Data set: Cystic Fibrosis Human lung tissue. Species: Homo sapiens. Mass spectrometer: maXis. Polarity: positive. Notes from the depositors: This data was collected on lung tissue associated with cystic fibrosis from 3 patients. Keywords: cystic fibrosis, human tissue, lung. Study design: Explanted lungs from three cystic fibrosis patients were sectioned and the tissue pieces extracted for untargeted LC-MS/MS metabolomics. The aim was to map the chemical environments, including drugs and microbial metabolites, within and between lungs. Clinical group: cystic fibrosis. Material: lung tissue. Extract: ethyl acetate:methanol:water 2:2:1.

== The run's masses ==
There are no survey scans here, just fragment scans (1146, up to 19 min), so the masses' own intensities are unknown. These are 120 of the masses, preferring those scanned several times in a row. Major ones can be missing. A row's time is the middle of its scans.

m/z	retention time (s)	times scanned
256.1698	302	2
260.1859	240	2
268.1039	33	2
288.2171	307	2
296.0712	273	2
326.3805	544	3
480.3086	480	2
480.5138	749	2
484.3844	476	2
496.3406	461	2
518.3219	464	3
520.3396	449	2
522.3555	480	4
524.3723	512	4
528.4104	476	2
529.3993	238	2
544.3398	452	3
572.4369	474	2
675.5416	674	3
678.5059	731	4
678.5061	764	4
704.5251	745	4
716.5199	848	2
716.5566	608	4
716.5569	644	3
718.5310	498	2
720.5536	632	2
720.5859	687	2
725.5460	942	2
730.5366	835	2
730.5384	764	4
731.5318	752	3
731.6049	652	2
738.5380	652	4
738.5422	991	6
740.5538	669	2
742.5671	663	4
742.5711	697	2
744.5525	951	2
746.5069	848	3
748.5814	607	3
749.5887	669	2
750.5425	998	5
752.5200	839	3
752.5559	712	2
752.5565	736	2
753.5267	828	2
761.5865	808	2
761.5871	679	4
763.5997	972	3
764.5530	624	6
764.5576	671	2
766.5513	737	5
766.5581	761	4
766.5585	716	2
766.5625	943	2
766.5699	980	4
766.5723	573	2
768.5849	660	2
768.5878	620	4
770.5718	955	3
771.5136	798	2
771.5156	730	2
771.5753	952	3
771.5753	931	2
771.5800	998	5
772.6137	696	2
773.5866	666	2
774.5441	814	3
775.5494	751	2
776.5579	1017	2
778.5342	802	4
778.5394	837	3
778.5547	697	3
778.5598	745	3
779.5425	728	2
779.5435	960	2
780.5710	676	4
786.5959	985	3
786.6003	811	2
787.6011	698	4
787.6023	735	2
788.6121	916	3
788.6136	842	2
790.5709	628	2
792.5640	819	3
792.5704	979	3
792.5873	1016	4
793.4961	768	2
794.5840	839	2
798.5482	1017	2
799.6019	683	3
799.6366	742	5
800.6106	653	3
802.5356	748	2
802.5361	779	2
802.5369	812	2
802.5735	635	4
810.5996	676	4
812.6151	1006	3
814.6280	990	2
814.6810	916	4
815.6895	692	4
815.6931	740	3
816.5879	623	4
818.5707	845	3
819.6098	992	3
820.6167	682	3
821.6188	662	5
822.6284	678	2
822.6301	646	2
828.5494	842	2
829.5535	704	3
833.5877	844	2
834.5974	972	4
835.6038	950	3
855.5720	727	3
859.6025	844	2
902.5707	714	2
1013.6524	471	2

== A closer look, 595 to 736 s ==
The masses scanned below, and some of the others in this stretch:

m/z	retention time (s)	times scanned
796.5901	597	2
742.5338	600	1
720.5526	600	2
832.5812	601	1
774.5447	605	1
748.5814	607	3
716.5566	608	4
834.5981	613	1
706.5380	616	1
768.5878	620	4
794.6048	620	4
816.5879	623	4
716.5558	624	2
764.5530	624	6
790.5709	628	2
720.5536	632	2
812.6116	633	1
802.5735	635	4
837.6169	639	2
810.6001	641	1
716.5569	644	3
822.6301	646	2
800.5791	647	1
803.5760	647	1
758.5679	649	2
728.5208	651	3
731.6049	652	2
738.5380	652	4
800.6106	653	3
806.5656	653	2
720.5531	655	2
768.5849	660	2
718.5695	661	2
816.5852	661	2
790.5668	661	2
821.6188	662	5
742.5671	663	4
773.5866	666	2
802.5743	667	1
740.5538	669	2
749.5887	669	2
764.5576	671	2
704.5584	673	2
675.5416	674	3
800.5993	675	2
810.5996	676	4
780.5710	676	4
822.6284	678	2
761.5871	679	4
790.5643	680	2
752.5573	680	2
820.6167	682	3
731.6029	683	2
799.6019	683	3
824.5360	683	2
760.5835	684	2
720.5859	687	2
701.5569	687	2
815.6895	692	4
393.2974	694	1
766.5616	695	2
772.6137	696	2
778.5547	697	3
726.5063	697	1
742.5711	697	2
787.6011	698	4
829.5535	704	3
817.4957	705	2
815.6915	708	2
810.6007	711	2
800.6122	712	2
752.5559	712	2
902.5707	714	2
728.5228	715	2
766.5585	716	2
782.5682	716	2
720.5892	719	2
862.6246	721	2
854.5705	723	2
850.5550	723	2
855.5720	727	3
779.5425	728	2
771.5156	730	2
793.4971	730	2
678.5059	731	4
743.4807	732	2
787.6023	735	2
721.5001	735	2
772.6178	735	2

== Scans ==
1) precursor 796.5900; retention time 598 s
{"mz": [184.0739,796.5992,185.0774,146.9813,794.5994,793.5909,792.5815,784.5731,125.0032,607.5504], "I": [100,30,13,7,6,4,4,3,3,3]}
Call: Ion C45H83NO8P+, likely [M+H]+ of C45H82NO8P; structure open. Estimated probability 0.94. Likely class: Glycerophospholipids.

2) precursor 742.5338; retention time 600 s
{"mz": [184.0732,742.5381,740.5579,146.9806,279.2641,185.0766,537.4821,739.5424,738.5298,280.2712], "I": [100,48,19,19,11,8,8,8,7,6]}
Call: The ion is C39H78NNaO8P+. Estimated probability 0.98. Likely class: Glycerophospholipids. Another ion of the same compound would help confirm this.
Peak assignments:
  279.2641 C17H36NaO+
  742.5381 C39H78NNaO8P+ precursor

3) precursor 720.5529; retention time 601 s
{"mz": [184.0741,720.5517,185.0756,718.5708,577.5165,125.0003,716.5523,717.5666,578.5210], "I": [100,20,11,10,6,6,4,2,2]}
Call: Level 3: PC 31:0 | C39H78NO8P | [M+H]+.
Peak assignments:
  577.5165 C37H69O4+
  720.5517 C39H79NO8P+ precursor

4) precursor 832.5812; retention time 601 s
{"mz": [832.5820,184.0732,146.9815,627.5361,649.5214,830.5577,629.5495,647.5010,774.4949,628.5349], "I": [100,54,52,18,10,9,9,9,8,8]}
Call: The ion is C46H84NNaO8P+. Estimated probability 0.93. Likely class: Glycerophospholipids. Another ion of the same compound would help confirm this.

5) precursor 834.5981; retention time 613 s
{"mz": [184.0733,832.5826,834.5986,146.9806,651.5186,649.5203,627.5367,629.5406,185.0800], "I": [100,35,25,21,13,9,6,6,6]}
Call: Lipid PC 40:6 (C48H84NO8P, [M+H]+); chains and positions are not fixed. Estimated probability 0.94.
Peak assignments:
  627.5367 C41H71O4+
  834.5986 C48H85NO8P+ precursor

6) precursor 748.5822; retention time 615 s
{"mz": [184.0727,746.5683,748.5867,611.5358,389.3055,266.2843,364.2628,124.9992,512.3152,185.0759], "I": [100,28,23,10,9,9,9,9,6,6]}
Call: PC 33:0, C41H82NO8P, [M+H]+; phosphatidylcholine by its class-specific fragments.
Peak assignments:
  266.2843 C18H36N+
  389.3055 C25H41O3+
  748.5867 C41H83NO8P+ precursor

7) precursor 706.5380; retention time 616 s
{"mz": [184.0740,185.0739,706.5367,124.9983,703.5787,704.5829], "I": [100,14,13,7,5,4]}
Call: [M+H]+ of PC 30:0, C38H76NO8P (rule-based lipid annotation).

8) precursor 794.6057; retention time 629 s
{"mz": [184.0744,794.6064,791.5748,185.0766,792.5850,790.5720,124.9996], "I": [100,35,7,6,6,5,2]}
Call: ether phosphatidylcholine; PC O-38:5; C46H84NO7P; [M+H]+.

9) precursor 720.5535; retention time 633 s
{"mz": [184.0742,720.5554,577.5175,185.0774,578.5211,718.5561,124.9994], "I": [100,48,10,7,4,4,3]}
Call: phosphatidylcholine; PC 31:0; C39H78NO8P; [M+H]+.
Peak assignments:
  577.5175 C37H69O4+
  720.5554 C39H79NO8P+ precursor

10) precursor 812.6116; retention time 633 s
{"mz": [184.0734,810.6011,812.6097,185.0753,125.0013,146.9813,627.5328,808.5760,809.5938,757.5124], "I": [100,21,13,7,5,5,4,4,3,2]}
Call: Ion C46H87NO8P+, likely [M+H]+ of C46H86NO8P; structure open. Estimated probability 0.98. Likely class: Glycerophospholipids.

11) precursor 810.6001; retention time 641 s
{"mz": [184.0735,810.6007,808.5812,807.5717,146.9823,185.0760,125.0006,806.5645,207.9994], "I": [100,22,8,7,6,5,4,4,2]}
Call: Ion C46H85NO8P+, likely [M+H]+ of C46H84NO8P; structure open. Estimated probability 0.98. Likely class: Glycerophospholipids.

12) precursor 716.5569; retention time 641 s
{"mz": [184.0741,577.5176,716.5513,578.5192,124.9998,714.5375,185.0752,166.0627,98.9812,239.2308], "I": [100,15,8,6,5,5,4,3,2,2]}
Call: Level 3: PC O-32:2 | C40H78NO7P | [M+H]+.
Peak assignments:
  577.5176 C37H69O4+

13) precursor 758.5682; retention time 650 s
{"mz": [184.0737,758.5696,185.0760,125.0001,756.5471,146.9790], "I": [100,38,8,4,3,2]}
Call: Lipid PC 34:2 (C42H80NO8P, [M+H]+); chains and positions are not fixed. Estimated probability 0.97.

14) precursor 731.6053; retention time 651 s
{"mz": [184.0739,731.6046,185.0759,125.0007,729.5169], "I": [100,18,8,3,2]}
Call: Lipid: SM 36:1;O2 (C41H83N2O6P, [M+H]+).

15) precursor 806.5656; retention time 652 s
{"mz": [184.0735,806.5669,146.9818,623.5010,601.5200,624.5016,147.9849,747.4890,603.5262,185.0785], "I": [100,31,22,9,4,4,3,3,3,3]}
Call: Ion C46H81NO8P+, likely [M+H]+ of C46H80NO8P; structure open. Estimated probability 0.94.
Peak assignments:
  601.5200 C39H69O4+
  806.5669 C46H81NO8P+ precursor

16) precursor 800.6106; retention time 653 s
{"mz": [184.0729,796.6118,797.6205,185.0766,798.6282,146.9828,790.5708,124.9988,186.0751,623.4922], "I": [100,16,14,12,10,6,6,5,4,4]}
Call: Ion C45H87NO8P+, likely [M+H]+ of C45H86NO8P; structure open. Estimated probability 0.98. Likely class: Glycerophospholipids.

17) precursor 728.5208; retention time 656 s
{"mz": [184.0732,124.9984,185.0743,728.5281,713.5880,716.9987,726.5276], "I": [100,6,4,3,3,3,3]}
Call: Fragments are those of a phosphatidylcholine. Mass fits PC 32:3, C40H74NO8P, as [M+H]+.

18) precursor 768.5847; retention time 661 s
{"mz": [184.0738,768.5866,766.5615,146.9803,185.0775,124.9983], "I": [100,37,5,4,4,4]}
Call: Lipid PC O-36:4 (C44H82NO7P, [M+H]+); chains and positions are not fixed. Estimated probability 0.92.

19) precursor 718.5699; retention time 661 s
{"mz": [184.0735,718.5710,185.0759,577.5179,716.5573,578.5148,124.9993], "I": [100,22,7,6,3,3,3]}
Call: Ion C40H81NO7P+, likely [M+H]+ of C40H80NO7P; structure open. Estimated probability 0.99. Likely class: Glycerophospholipids.
Peak assignments:
  577.5179 C37H69O4+
  718.5710 C40H81NO7P+ precursor

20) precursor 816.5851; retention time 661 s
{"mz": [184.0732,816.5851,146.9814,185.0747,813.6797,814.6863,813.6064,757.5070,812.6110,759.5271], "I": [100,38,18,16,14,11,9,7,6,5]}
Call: The ion is C46H84NNaO7P+. Estimated probability 0.97. Likely class: Glycerophospholipids. Another ion of the same compound would help confirm this.
Peak assignments:
  759.5271 C43H77NaO7P+ (C3H7N lost)
  816.5851 C46H84NNaO7P+ precursor

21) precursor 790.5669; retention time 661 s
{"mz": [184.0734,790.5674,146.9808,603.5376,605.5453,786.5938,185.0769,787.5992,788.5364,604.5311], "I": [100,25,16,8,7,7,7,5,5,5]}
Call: Appears at about the same time as scan 18, and the two masses fit one molecule, C44H82NO7P, as [M+H]+ there and [M+Na]+ here. That would make the ion C44H82NNaO7P+.

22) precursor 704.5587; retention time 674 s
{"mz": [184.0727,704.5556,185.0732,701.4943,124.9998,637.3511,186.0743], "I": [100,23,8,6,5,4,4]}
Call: [M+H]+ of PC O-31:1, C39H78NO7P (rule-based lipid annotation).

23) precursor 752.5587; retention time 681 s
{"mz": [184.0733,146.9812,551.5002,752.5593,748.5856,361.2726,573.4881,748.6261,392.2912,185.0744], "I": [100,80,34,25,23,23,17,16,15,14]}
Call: The ion is C43H79NO7P+. Estimated probability 0.93. Likely class: Glycerophospholipids.
Peak assignments:
  361.2726 C23H37O3+
  392.2912 C20H43NO4P+
  573.4881 C37H65O4+
  752.5593 C43H79NO7P+ precursor

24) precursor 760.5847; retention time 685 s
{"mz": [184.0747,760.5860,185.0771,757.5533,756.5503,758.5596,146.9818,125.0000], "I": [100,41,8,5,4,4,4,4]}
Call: Ion C42H83NO8P+, likely [M+H]+ of C42H82NO8P; structure open. Estimated probability 0.97. Likely class: Glycerophospholipids.

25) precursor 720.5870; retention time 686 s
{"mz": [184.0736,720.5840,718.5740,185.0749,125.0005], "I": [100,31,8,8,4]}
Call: [M+H]+ of PC O-32:0, C40H82NO7P (rule-based lipid annotation).

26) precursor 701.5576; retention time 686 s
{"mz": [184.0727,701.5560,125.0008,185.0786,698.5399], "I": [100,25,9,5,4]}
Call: Lipid SM 34:2;O2 (C39H77N2O6P, [M+H]+); chains and positions are not fixed. Estimated probability 0.99.

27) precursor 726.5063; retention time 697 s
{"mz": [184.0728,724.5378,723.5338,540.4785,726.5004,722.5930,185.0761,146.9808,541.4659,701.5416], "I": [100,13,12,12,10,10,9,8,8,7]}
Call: Ion C40H73NO8P+, likely [M+H]+ of C40H72NO8P; structure open. Estimated probability 0.81. Likely class: Glycerophospholipids.
Peak assignments:
  540.4785 C36H62NO2+
  726.5004 C40H73NO8P+ precursor

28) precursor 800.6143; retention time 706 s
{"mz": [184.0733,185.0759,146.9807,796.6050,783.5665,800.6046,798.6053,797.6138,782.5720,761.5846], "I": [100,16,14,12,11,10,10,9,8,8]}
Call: Ion C45H87NO8P+, likely [M+H]+ of C45H86NO8P; structure open. Estimated probability 0.94. Likely class: Glycerophospholipids.

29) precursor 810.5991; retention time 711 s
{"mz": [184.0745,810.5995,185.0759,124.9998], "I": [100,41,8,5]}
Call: Ion C46H85NO8P+, likely [M+H]+ of C46H84NO8P; structure open. Estimated probability 0.97. Likely class: Glycerophospholipids.

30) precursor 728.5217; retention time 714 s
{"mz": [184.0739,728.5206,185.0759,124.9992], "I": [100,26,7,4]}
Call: Lipid: PC 32:3 (C40H74NO8P, [M+H]+).

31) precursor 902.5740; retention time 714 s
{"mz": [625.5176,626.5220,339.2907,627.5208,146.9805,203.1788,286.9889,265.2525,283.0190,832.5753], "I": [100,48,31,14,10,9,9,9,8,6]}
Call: Ion C47H85NO13P+, likely [M+NH4]+ of C47H81O13P; structure open. Estimated probability 0.96.
Peak assignments:
  203.1788 C15H23+
  265.2525 C18H33O+
  339.2907 C21H39O3+

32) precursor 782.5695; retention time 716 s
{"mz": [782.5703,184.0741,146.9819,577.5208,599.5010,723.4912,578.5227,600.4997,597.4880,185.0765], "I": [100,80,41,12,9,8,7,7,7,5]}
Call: The ion is C42H82NNaO8P+. Estimated probability 0.97. Likely class: Glycerophospholipids.
Peak assignments:
  600.4997 C36H67NNaO4+
  723.4912 C39H73NaO8P+ (C3H9N lost)
  782.5703 C42H82NNaO8P+ precursor

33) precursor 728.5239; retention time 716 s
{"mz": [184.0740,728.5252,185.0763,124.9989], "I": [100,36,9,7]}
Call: Lipid: PC 32:3 (C40H74NO8P, [M+H]+).

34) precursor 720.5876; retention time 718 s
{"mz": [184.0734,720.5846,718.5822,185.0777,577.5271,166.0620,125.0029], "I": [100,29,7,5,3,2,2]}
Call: Lipid: PC O-32:0 (C40H82NO7P, [M+H]+).

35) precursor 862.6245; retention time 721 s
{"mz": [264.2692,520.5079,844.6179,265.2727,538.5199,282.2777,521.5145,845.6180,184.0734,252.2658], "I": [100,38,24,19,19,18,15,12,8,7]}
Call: C46H87NO13, [M+H]+: Hex2Cer 18:1;O2/16:0 or an isomer (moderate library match).
Peak assignments:
  264.2692 C18H34N+
  282.2777 C18H36NO+
  520.5079 C34H66NO2+
  538.5199 C34H68NO3+
  844.6179 C46H86NO12+ (H2O lost)
  845.6180 C46H87NO12+•

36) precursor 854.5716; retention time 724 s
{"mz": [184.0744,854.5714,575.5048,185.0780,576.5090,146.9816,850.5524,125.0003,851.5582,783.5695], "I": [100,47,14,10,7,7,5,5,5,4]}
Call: Lipid PC 42:10 (C50H80NO8P, [M+H]+); chains and positions are not fixed. Estimated probability 0.93.
Peak assignments:
  575.5048 C37H67O4+
  783.5695 C48H80O6P+ (C2HNO2 lost)
  854.5714 C50H81NO8P+ precursor

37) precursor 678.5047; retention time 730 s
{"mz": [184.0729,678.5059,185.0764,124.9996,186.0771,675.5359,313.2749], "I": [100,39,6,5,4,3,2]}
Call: phosphatidylcholine; PC 28:0; C36H72NO8P; [M+H]+.

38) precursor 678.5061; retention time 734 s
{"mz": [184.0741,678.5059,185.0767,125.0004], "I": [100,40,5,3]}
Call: Ion C36H73NO8P+, likely [M+H]+ of C36H72NO8P; structure open. Estimated probability 1.00.

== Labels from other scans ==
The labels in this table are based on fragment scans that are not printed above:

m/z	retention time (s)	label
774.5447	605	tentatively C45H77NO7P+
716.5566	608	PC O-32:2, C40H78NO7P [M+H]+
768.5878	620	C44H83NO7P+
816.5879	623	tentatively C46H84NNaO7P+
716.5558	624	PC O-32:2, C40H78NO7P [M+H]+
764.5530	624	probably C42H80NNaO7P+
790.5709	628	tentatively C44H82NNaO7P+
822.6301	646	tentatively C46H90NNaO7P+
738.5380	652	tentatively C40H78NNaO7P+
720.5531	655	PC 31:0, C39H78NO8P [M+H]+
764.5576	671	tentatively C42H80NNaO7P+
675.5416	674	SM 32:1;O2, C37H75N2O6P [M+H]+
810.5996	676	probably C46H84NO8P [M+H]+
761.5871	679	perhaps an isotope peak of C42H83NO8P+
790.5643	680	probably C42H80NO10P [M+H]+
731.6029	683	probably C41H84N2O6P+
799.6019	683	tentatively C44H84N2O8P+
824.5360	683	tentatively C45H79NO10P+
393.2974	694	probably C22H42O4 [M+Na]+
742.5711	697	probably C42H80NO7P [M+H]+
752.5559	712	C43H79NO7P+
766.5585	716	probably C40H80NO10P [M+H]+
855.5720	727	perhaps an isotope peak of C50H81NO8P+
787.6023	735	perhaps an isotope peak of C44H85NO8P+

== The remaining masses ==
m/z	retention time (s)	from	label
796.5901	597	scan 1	probably C45H82NO8P [M+H]+
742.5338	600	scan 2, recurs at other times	probably C39H78NNaO8P+ (perhaps background, or a peak's tail)
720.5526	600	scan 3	PC 31:0, C39H78NO8P [M+H]+
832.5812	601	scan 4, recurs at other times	probably C46H84NNaO8P+ (perhaps background, or a peak's tail)
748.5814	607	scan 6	PC 33:0, C41H82NO8P [M+H]+
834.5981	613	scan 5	PC 40:6, C48H84NO8P [M+H]+
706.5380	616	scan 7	PC 30:0, C38H76NO8P [M+H]+
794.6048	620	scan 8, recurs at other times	PC O-38:5, C46H84NO7P [M+H]+ (perhaps background, or a peak's tail)
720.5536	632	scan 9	PC 31:0, C39H78NO8P [M+H]+
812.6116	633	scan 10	probably C46H86NO8P [M+H]+
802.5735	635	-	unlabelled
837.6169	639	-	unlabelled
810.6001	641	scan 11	probably C46H84NO8P [M+H]+
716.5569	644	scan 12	PC O-32:2, C40H78NO7P [M+H]+
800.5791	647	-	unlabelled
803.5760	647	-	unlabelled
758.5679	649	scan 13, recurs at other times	PC 34:2, C42H80NO8P [M+H]+ (perhaps background, or a peak's tail)
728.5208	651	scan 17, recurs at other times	PC 32:3, C40H74NO8P [M+H]+ (perhaps background, or a peak's tail)
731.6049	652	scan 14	SM 36:1;O2, C41H83N2O6P [M+H]+
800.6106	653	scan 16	probably C45H86NO8P [M+H]+
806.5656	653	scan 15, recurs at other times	probably C46H80NO8P [M+H]+ (perhaps background, or a peak's tail)
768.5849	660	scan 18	PC O-36:4, C44H82NO7P [M+H]+
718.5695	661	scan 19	probably C40H80NO7P [M+H]+
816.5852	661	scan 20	probably C46H84NNaO7P+
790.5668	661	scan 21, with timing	probably [M+Na]+ of the molecule that gives 768.5849 (PC O-36:4)
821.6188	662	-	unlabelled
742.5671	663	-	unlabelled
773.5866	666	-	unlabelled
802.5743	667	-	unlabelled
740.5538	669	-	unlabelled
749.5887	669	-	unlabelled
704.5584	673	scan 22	PC O-31:1, C39H78NO7P [M+H]+
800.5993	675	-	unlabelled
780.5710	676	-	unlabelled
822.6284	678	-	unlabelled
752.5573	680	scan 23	C43H79NO7P+
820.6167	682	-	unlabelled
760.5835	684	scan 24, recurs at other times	probably C42H82NO8P [M+H]+ (perhaps background, or a peak's tail)
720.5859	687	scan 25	PC O-32:0, C40H82NO7P [M+H]+
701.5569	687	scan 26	SM 34:2;O2, C39H77N2O6P [M+H]+
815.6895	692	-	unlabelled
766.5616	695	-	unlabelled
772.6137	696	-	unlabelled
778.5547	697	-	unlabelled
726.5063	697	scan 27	probably C40H72NO8P [M+H]+
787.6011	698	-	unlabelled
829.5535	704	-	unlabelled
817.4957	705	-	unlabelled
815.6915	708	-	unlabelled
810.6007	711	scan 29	probably C46H84NO8P [M+H]+
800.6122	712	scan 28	probably C45H86NO8P [M+H]+
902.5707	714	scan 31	probably C47H81O13P [M+NH4]+
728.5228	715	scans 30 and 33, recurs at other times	PC 32:3, C40H74NO8P [M+H]+ (perhaps background, or a peak's tail)
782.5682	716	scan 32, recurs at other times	C42H82NNaO8P+ (perhaps background, or a peak's tail)
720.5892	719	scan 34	PC O-32:0, C40H82NO7P [M+H]+
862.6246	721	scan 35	tentatively Hex2Cer 18:1;O2/16:0 or an isomer, C46H87NO13 [M+H]+
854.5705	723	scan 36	PC 42:10, C50H80NO8P [M+H]+
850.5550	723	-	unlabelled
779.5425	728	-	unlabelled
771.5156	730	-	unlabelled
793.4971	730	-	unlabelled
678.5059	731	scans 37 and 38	PC 28:0, C36H72NO8P [M+H]+
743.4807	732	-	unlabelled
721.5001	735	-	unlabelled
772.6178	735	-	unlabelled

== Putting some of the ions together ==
- At 660 s, 2 masses probably come from one molecule, PC O-36:4 (C44H82NO7P): 768.5849 [M+H]+ and 790.5668 [M+Na]+.